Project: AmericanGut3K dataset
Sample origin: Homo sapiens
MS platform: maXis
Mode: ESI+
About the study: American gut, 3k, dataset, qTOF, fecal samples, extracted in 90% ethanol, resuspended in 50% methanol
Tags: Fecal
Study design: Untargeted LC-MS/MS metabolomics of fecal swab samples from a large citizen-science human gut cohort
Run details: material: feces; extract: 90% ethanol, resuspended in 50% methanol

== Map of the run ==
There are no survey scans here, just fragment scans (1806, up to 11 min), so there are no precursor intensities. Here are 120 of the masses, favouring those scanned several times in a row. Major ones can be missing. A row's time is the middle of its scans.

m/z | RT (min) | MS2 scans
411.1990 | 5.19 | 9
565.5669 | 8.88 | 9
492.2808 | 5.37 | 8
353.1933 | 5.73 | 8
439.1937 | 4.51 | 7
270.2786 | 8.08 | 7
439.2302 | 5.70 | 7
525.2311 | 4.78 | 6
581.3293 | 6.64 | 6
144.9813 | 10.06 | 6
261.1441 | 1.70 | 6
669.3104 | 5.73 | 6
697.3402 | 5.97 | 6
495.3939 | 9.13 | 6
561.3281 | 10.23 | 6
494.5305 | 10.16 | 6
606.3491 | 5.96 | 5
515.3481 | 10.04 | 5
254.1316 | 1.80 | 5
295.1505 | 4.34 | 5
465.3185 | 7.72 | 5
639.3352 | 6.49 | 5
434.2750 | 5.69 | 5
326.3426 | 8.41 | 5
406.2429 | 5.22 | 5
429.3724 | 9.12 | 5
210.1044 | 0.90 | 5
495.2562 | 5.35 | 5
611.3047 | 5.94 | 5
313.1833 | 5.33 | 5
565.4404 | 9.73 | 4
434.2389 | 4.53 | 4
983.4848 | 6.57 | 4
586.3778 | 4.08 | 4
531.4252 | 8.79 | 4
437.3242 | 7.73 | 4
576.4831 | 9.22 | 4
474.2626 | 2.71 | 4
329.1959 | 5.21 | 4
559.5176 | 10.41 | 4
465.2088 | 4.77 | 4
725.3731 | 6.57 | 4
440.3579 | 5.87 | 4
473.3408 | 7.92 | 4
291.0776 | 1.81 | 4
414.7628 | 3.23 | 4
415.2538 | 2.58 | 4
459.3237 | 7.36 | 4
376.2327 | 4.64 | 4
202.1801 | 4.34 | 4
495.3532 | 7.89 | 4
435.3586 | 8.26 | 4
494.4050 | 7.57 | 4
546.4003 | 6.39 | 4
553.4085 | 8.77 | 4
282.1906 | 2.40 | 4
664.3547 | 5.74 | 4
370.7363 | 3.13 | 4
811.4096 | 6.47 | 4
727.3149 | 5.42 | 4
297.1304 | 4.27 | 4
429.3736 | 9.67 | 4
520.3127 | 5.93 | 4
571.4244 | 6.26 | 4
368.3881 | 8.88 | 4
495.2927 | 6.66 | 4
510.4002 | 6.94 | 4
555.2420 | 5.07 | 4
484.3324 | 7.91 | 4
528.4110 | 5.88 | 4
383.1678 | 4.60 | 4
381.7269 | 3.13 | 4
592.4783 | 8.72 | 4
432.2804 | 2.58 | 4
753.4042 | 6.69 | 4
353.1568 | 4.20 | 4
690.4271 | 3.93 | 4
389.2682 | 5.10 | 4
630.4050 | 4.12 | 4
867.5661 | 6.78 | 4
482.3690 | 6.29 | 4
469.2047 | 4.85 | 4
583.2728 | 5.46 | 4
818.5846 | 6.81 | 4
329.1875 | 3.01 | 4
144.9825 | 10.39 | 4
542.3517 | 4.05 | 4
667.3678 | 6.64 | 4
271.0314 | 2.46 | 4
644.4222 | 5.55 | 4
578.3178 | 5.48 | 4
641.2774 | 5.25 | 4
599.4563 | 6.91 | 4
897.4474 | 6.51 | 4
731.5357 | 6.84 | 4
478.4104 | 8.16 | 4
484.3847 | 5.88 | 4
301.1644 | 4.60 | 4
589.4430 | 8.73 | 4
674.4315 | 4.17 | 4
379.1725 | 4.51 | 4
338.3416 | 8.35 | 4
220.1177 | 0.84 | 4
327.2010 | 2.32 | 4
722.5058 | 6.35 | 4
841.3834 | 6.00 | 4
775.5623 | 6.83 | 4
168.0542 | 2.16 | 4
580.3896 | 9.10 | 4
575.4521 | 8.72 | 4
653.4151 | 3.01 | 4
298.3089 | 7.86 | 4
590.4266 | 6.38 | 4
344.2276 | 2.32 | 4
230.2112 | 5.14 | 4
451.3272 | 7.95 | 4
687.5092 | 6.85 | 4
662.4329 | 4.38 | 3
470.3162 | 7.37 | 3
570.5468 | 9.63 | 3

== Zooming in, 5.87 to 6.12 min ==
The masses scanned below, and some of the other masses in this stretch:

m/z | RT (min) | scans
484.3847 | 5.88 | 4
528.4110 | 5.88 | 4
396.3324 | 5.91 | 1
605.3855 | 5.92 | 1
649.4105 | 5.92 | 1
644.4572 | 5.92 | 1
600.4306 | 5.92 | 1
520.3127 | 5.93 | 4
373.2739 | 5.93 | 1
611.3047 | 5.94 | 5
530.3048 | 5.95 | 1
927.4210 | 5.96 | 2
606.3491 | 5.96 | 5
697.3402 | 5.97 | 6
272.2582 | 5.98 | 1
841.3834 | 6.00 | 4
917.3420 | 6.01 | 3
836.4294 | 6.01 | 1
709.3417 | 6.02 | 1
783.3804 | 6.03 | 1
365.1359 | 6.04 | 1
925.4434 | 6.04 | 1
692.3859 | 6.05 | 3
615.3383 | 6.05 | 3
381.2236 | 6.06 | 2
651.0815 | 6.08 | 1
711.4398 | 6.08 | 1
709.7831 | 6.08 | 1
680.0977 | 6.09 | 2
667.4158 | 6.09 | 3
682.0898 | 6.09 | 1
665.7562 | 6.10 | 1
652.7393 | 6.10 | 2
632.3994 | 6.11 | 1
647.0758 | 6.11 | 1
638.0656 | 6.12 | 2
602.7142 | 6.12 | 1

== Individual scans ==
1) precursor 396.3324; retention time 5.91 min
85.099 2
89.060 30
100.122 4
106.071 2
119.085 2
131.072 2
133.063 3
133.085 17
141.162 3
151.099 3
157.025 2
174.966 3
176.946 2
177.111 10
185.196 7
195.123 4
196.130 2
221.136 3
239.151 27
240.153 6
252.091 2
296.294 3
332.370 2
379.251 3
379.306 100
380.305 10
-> [M+NH4]+ of C20H42O6; a weak lead is 2-[2-[2-[2-(2-decoxyethoxy)ethoxy]ethoxy]ethoxy]ethanol, CCCCCCCCCCOCCOCCOCCOCCOCCO or something close to it. Estimated probability 0.50.
Peak formulas, by exact mass: 89.060 = C4H9O2+; 195.123 = C8H19O5+; 379.306 = C20H43O6+
Possible structures for C20H42O6 [M+NH4]+ (probability): 2-[2-[2-[2-(2-decoxyethoxy)ethoxy]ethoxy]ethoxy]ethanol, CCCCCCCCCCOCCOCCOCCOCCOCCO 0.35; CC(C)CCCCCCCOCCOCCOCCOCCOCCO 0.11; CCCCCCC(C)CCOCCOCCOCCOCCOCCO 0.05; CCCCC(C)CCCCOCCOCCOCCOCCOCCO 0.05; CCCCCCCC(C)COCCOCCOCCOCCOCCO 0.05; something else 0.39

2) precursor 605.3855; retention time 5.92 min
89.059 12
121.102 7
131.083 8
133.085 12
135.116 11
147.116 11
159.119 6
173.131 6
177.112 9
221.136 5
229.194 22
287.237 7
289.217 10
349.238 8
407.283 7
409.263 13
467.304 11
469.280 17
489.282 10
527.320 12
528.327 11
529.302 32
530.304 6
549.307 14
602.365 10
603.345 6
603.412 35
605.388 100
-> Ion formula probably C29H58NaO11+. This ion alone may not settle the call.

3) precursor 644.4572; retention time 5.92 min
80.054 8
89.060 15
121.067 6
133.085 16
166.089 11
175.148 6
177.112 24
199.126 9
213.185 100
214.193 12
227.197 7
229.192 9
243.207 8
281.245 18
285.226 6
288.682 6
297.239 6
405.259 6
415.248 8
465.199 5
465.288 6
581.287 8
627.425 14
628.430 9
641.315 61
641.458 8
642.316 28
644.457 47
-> Ion formula probably C31H66NO12+. Estimated probability 0.57.
Peak formulas, by exact mass: 89.060 = C4H9O2+; 175.148 = C13H19+; 213.185 = C13H25O2+; 644.457 = C31H66NO12+ precursor

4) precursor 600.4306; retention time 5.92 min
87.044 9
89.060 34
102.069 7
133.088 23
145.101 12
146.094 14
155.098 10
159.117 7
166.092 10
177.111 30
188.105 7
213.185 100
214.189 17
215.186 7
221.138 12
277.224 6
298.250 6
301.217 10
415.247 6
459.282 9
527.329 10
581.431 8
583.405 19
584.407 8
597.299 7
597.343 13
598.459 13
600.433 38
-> Ion formula C29H62NO11+; adduct and structure open. This scan alone may not settle the call. Estimated probability 0.95.
Peak formulas, by exact mass: 87.044 = C4H7O2+; 89.060 = C4H9O2+; 145.101 = C11H13+; 159.117 = C12H15+; 188.105 = C12H14NO+; 213.185 = C13H25O2+; 221.138 = C10H21O5+; 301.217 = C20H29O2+; 583.405 = C29H59O11+; 600.433 = C29H62NO11+ precursor

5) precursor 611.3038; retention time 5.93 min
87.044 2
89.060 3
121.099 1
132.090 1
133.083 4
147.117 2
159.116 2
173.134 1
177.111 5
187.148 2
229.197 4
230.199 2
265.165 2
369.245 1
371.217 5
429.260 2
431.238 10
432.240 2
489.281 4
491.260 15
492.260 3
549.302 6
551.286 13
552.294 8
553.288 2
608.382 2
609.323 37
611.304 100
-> Ion formula probably C29H48NaO12+. This scan alone may not settle the call. Estimated probability 0.81.
Peak formulas, by exact mass: 87.044 = C4H7O2+; 89.060 = C4H9O2+; 147.117 = C11H15+; 159.116 = C12H15+; 187.148 = C14H19+; 265.165 = C12H25O6+; 371.217 = C21H32NaO4+; 431.238 = C23H36NaO6+; 549.302 = C28H46NaO9+; 551.286 = C29H43O10+; 552.294 = C29H44O10+•; 611.304 = C29H48NaO12+ precursor

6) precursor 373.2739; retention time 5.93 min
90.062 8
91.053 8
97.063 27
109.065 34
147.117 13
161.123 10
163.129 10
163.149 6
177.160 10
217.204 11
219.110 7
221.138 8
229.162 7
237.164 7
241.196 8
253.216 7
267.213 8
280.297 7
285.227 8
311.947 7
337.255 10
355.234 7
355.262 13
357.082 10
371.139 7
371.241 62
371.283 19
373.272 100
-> Ion formula probably C24H37O3+.

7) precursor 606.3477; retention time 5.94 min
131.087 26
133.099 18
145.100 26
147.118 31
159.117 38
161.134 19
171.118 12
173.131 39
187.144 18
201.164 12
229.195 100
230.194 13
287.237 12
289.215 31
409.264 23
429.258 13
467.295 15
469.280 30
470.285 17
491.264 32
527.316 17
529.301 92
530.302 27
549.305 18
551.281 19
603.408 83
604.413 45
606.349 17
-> Ion formula probably C29H52NO12+. This scan alone may not settle the call. Estimated probability 0.80.
Peak formulas, by exact mass: 145.100 = C11H13+; 147.118 = C11H15+; 159.117 = C12H15+; 173.131 = C13H17+; 201.164 = C15H21+; 229.195 = C17H25+; 287.237 = C20H31O+; 289.215 = C19H29O2+; 469.280 = C25H41O8+; 470.285 = C25H42O8+•; 491.264 = C27H39O8+; 529.301 = C27H45O10+; 606.349 = C29H52NO12+ precursor

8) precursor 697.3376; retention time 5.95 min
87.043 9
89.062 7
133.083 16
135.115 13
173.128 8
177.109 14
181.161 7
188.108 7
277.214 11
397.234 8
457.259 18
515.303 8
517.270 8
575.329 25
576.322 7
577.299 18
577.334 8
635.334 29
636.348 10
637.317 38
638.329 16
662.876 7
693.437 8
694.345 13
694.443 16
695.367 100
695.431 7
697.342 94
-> Ion formula probably C33H54NaO14+. This scan alone may not settle the call.

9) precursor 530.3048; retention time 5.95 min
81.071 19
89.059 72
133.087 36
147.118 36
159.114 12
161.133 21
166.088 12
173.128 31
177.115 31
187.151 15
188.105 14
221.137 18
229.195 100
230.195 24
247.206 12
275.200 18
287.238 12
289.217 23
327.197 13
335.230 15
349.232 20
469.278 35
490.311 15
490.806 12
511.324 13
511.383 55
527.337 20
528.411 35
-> By mass alone: 161.133 C12H17+, 89.059 C4H9O2+.

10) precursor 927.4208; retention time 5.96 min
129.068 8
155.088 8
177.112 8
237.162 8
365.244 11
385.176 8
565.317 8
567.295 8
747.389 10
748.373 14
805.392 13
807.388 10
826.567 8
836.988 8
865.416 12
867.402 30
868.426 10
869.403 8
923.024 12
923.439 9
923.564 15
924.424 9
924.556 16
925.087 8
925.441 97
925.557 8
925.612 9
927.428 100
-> Mass differences fit C2H4O2 to 867.402.

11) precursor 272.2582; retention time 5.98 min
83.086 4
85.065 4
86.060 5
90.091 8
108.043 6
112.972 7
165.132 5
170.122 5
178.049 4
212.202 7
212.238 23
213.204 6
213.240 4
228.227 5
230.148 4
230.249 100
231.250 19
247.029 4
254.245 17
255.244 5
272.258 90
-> Ion formula C16H34NO2+; adduct and structure open. This scan alone may not settle the call. Estimated probability 0.96.
Peak formulas, by exact mass: 83.086 = C6H11+; 85.065 = C5H9O+; 86.060 = C4H8NO+; 90.091 = C4H12NO+; 212.202 = C13H26NO+; 230.249 = C14H32NO+; 272.258 = C16H34NO2+ precursor
Possible structures for C16H33NO2 [M+H]+ (probability): N-dodecyl-N-(2-hydroxyethyl)acetamide, CCCCCCCCCCCCN(CCO)C(C)=O 0.10; 2-hydroxy-N-methylpentadecanamide, CCCCCCCCCCCCCC(O)C(=O)NC 0.07; something else 0.83

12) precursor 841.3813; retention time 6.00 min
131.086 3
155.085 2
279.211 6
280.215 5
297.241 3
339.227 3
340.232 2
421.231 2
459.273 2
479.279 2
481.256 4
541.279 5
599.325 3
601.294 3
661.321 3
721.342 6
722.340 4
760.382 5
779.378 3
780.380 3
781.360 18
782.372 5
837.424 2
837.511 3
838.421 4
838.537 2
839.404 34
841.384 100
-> Ion formula probably C41H54N8NaO10+. This scan alone may not settle the call.

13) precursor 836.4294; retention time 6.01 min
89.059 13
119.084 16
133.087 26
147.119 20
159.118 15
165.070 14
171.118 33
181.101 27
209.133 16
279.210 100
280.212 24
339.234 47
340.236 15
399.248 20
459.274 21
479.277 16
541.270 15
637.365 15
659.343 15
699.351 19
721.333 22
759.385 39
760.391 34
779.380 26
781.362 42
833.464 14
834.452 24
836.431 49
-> Ion formula probably C39H66NO18+. This ion alone may not settle the call.

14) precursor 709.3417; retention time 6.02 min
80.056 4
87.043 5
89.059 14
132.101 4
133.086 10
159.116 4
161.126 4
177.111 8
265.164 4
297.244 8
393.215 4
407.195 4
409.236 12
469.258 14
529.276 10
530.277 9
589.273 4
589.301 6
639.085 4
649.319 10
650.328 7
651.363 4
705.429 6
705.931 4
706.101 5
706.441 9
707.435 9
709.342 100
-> Ion formula probably C36H53O14+. Estimated probability 0.54.
Peak formulas, by exact mass: 87.043 = C4H7O2+; 89.059 = C4H9O2+; 159.116 = C12H15+; 265.164 = C12H25O6+; 297.244 = C18H33O3+; 409.236 = C26H33O4+; 469.258 = C28H37O6+; 529.276 = C30H41O8+; 589.301 = C32H45O10+; 649.319 = C34H49O12+; 650.328 = C34H50O12+•; 709.342 = C36H53O14+ precursor
Possible structures for C36H52O14 [M+H]+ (probability): Esulatin F, C=C1C(OCC(C)C)C(OC(C)=O)C(OC(C)=O)C(C)(C)C=CC(C)C(=O)C2(OC(C)=O)CC(C)(OC(C)=O)C(OC(C)=O)C2C1OC(C)=O 0.17; something else 0.83

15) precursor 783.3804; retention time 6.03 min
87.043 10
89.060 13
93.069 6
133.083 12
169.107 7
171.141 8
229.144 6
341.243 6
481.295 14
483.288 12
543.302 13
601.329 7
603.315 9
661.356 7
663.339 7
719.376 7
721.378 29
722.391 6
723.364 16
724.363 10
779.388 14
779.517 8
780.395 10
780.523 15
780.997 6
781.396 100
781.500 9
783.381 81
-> By mass alone: 93.069 C7H9+, 89.060 C4H9O2+, 87.043 C4H7O2+.

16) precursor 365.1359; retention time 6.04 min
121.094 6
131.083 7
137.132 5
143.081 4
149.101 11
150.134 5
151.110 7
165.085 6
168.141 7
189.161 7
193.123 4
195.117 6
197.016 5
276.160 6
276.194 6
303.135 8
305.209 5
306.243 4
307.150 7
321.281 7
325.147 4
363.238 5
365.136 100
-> Ion formula C20H22NaO5+; adduct and structure open. This ion alone may not settle the call.

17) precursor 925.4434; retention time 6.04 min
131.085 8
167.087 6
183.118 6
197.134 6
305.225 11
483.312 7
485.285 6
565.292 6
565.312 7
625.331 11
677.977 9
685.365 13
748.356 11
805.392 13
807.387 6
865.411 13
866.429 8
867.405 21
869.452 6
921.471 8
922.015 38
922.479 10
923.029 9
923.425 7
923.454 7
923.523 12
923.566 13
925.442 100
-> Ion formula probably C44H70NaO19+. This scan alone may not settle the call.

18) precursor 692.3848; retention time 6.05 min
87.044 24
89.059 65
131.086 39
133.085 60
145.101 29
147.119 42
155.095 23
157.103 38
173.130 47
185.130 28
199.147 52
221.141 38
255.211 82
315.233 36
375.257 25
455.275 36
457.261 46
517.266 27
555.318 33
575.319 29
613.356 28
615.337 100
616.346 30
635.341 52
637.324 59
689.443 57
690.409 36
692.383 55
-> Ion formula probably C33H58NO14+. This scan alone may not settle the call. Estimated probability 0.81.
Peak formulas, by exact mass: 87.044 = C4H7O2+; 89.059 = C4H9O2+; 131.086 = C10H11+; 145.101 = C11H13+; 199.147 = C15H19+; 221.141 = C13H19NO2+•; 255.211 = C19H27+; 315.233 = C21H31O2+; 375.257 = C26H33NO+•; 457.261 = C20H41O11+; 517.266 = C25H41O11+; 575.319 = C32H47O9+; 613.356 = C32H53O11+; 615.337 = C31H51O12+; 616.346 = C31H52O12+•; 692.383 = C33H58NO14+ precursor

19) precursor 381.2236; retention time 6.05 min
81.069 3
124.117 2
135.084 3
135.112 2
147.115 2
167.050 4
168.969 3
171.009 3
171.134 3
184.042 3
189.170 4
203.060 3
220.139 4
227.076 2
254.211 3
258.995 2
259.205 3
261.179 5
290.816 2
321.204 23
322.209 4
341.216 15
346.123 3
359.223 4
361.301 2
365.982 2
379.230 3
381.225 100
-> Ion formula probably C19H34NaO6+. This scan alone may not settle the call.

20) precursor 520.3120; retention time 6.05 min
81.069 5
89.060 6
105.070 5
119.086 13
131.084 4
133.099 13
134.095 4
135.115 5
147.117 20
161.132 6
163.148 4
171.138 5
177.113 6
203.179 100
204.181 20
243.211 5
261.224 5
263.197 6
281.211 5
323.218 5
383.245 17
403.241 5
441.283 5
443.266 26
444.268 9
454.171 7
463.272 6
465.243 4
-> Ion formula probably C25H46NO10+. Estimated probability 0.70.
Peak formulas, by exact mass: 81.069 = C6H9+; 89.060 = C4H9O2+; 105.070 = C8H9+; 119.086 = C9H11+; 147.117 = C11H15+; 161.132 = C12H17+; 163.148 = C12H19+; 171.138 = C10H19O2+; 203.179 = C15H23+; 243.211 = C18H27+; 281.211 = C17H29O3+; 383.245 = C24H33NO3+•; 441.283 = C24H41O7+; 443.266 = C23H39O8+

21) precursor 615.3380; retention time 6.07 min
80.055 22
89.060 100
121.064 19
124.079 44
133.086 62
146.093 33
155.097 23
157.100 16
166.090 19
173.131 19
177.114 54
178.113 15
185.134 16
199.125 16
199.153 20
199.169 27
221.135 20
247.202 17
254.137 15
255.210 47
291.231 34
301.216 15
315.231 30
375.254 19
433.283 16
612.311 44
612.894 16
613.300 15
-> Ion formula probably C31H51O12+. Estimated probability 0.59.
Peak formulas, by exact mass: 89.060 = C4H9O2+; 121.064 = C8H9O+; 157.100 = C12H13+; 199.169 = C12H23O2+; 255.210 = C19H27+; 291.231 = C19H31O2+; 301.216 = C20H29O2+; 315.231 = C21H31O2+; 375.254 = C23H35O4+

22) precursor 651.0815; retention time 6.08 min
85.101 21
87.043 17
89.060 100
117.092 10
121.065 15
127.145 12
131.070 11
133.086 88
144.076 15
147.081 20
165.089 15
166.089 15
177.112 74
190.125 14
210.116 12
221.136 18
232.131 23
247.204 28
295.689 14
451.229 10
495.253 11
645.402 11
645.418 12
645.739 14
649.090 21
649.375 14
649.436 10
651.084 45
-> By mass alone: 121.065 C8H9O+, 117.092 C6H13O2+, 89.060 C4H9O2+, 87.043 C4H7O2+, 85.101 C6H13+.

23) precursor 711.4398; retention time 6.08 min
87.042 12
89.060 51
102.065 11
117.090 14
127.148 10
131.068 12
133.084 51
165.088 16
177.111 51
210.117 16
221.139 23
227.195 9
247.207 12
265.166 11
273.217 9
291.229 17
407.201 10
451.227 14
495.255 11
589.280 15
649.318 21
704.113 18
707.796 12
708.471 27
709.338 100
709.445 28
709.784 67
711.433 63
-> By mass alone: 127.148 C9H19+, 102.065 C3H8N3O+, 89.060 C4H9O2+.

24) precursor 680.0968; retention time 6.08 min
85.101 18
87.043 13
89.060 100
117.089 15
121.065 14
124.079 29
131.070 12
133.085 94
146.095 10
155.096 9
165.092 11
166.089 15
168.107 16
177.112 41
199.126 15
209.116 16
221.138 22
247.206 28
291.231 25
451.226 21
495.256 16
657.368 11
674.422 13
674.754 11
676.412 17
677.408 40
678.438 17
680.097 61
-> By mass alone: 165.092 C10H13O2+, 131.070 C6H11O3+, 89.060 C4H9O2+, 85.101 C6H13+.

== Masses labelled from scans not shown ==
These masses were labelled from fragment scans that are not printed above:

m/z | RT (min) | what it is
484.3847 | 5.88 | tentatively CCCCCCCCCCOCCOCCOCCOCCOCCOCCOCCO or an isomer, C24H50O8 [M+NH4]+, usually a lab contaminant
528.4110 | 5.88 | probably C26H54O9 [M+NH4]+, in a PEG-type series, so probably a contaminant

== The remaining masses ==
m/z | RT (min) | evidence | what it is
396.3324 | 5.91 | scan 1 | tentatively 2-[2-[2-[2-(2-decoxyethoxy)ethoxy]ethoxy]ethoxy]ethanol or an isomer, C20H42O6 [M+NH4]+, usually a lab contaminant
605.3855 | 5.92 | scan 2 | tentatively C29H58NaO11+
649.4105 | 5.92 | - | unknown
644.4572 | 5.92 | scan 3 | tentatively C31H66NO12+
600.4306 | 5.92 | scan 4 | probably C29H62NO11+
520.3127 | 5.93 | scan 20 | tentatively C25H46NO10+
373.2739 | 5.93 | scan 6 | tentatively C24H37O3+
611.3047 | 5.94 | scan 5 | tentatively C29H48NaO12+
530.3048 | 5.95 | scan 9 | unknown
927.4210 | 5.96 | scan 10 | unknown
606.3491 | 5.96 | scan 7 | tentatively C29H52NO12+
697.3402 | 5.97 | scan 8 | tentatively C33H54NaO14+
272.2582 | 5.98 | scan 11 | probably C16H34NO2+
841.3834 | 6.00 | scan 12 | tentatively C41H54N8NaO10+
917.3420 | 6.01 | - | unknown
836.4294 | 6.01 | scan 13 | tentatively C39H66NO18+
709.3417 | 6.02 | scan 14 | tentatively C36H53O14+
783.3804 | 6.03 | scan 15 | unknown
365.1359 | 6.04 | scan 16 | probably C20H22NaO5+
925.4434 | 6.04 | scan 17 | tentatively C44H70NaO19+
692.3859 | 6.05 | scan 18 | tentatively C33H58NO14+
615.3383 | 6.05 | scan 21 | tentatively C31H51O12+
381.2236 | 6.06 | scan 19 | tentatively C19H34NaO6+
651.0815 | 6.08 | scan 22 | unknown
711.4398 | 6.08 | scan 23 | unknown
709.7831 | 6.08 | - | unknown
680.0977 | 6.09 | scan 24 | unknown
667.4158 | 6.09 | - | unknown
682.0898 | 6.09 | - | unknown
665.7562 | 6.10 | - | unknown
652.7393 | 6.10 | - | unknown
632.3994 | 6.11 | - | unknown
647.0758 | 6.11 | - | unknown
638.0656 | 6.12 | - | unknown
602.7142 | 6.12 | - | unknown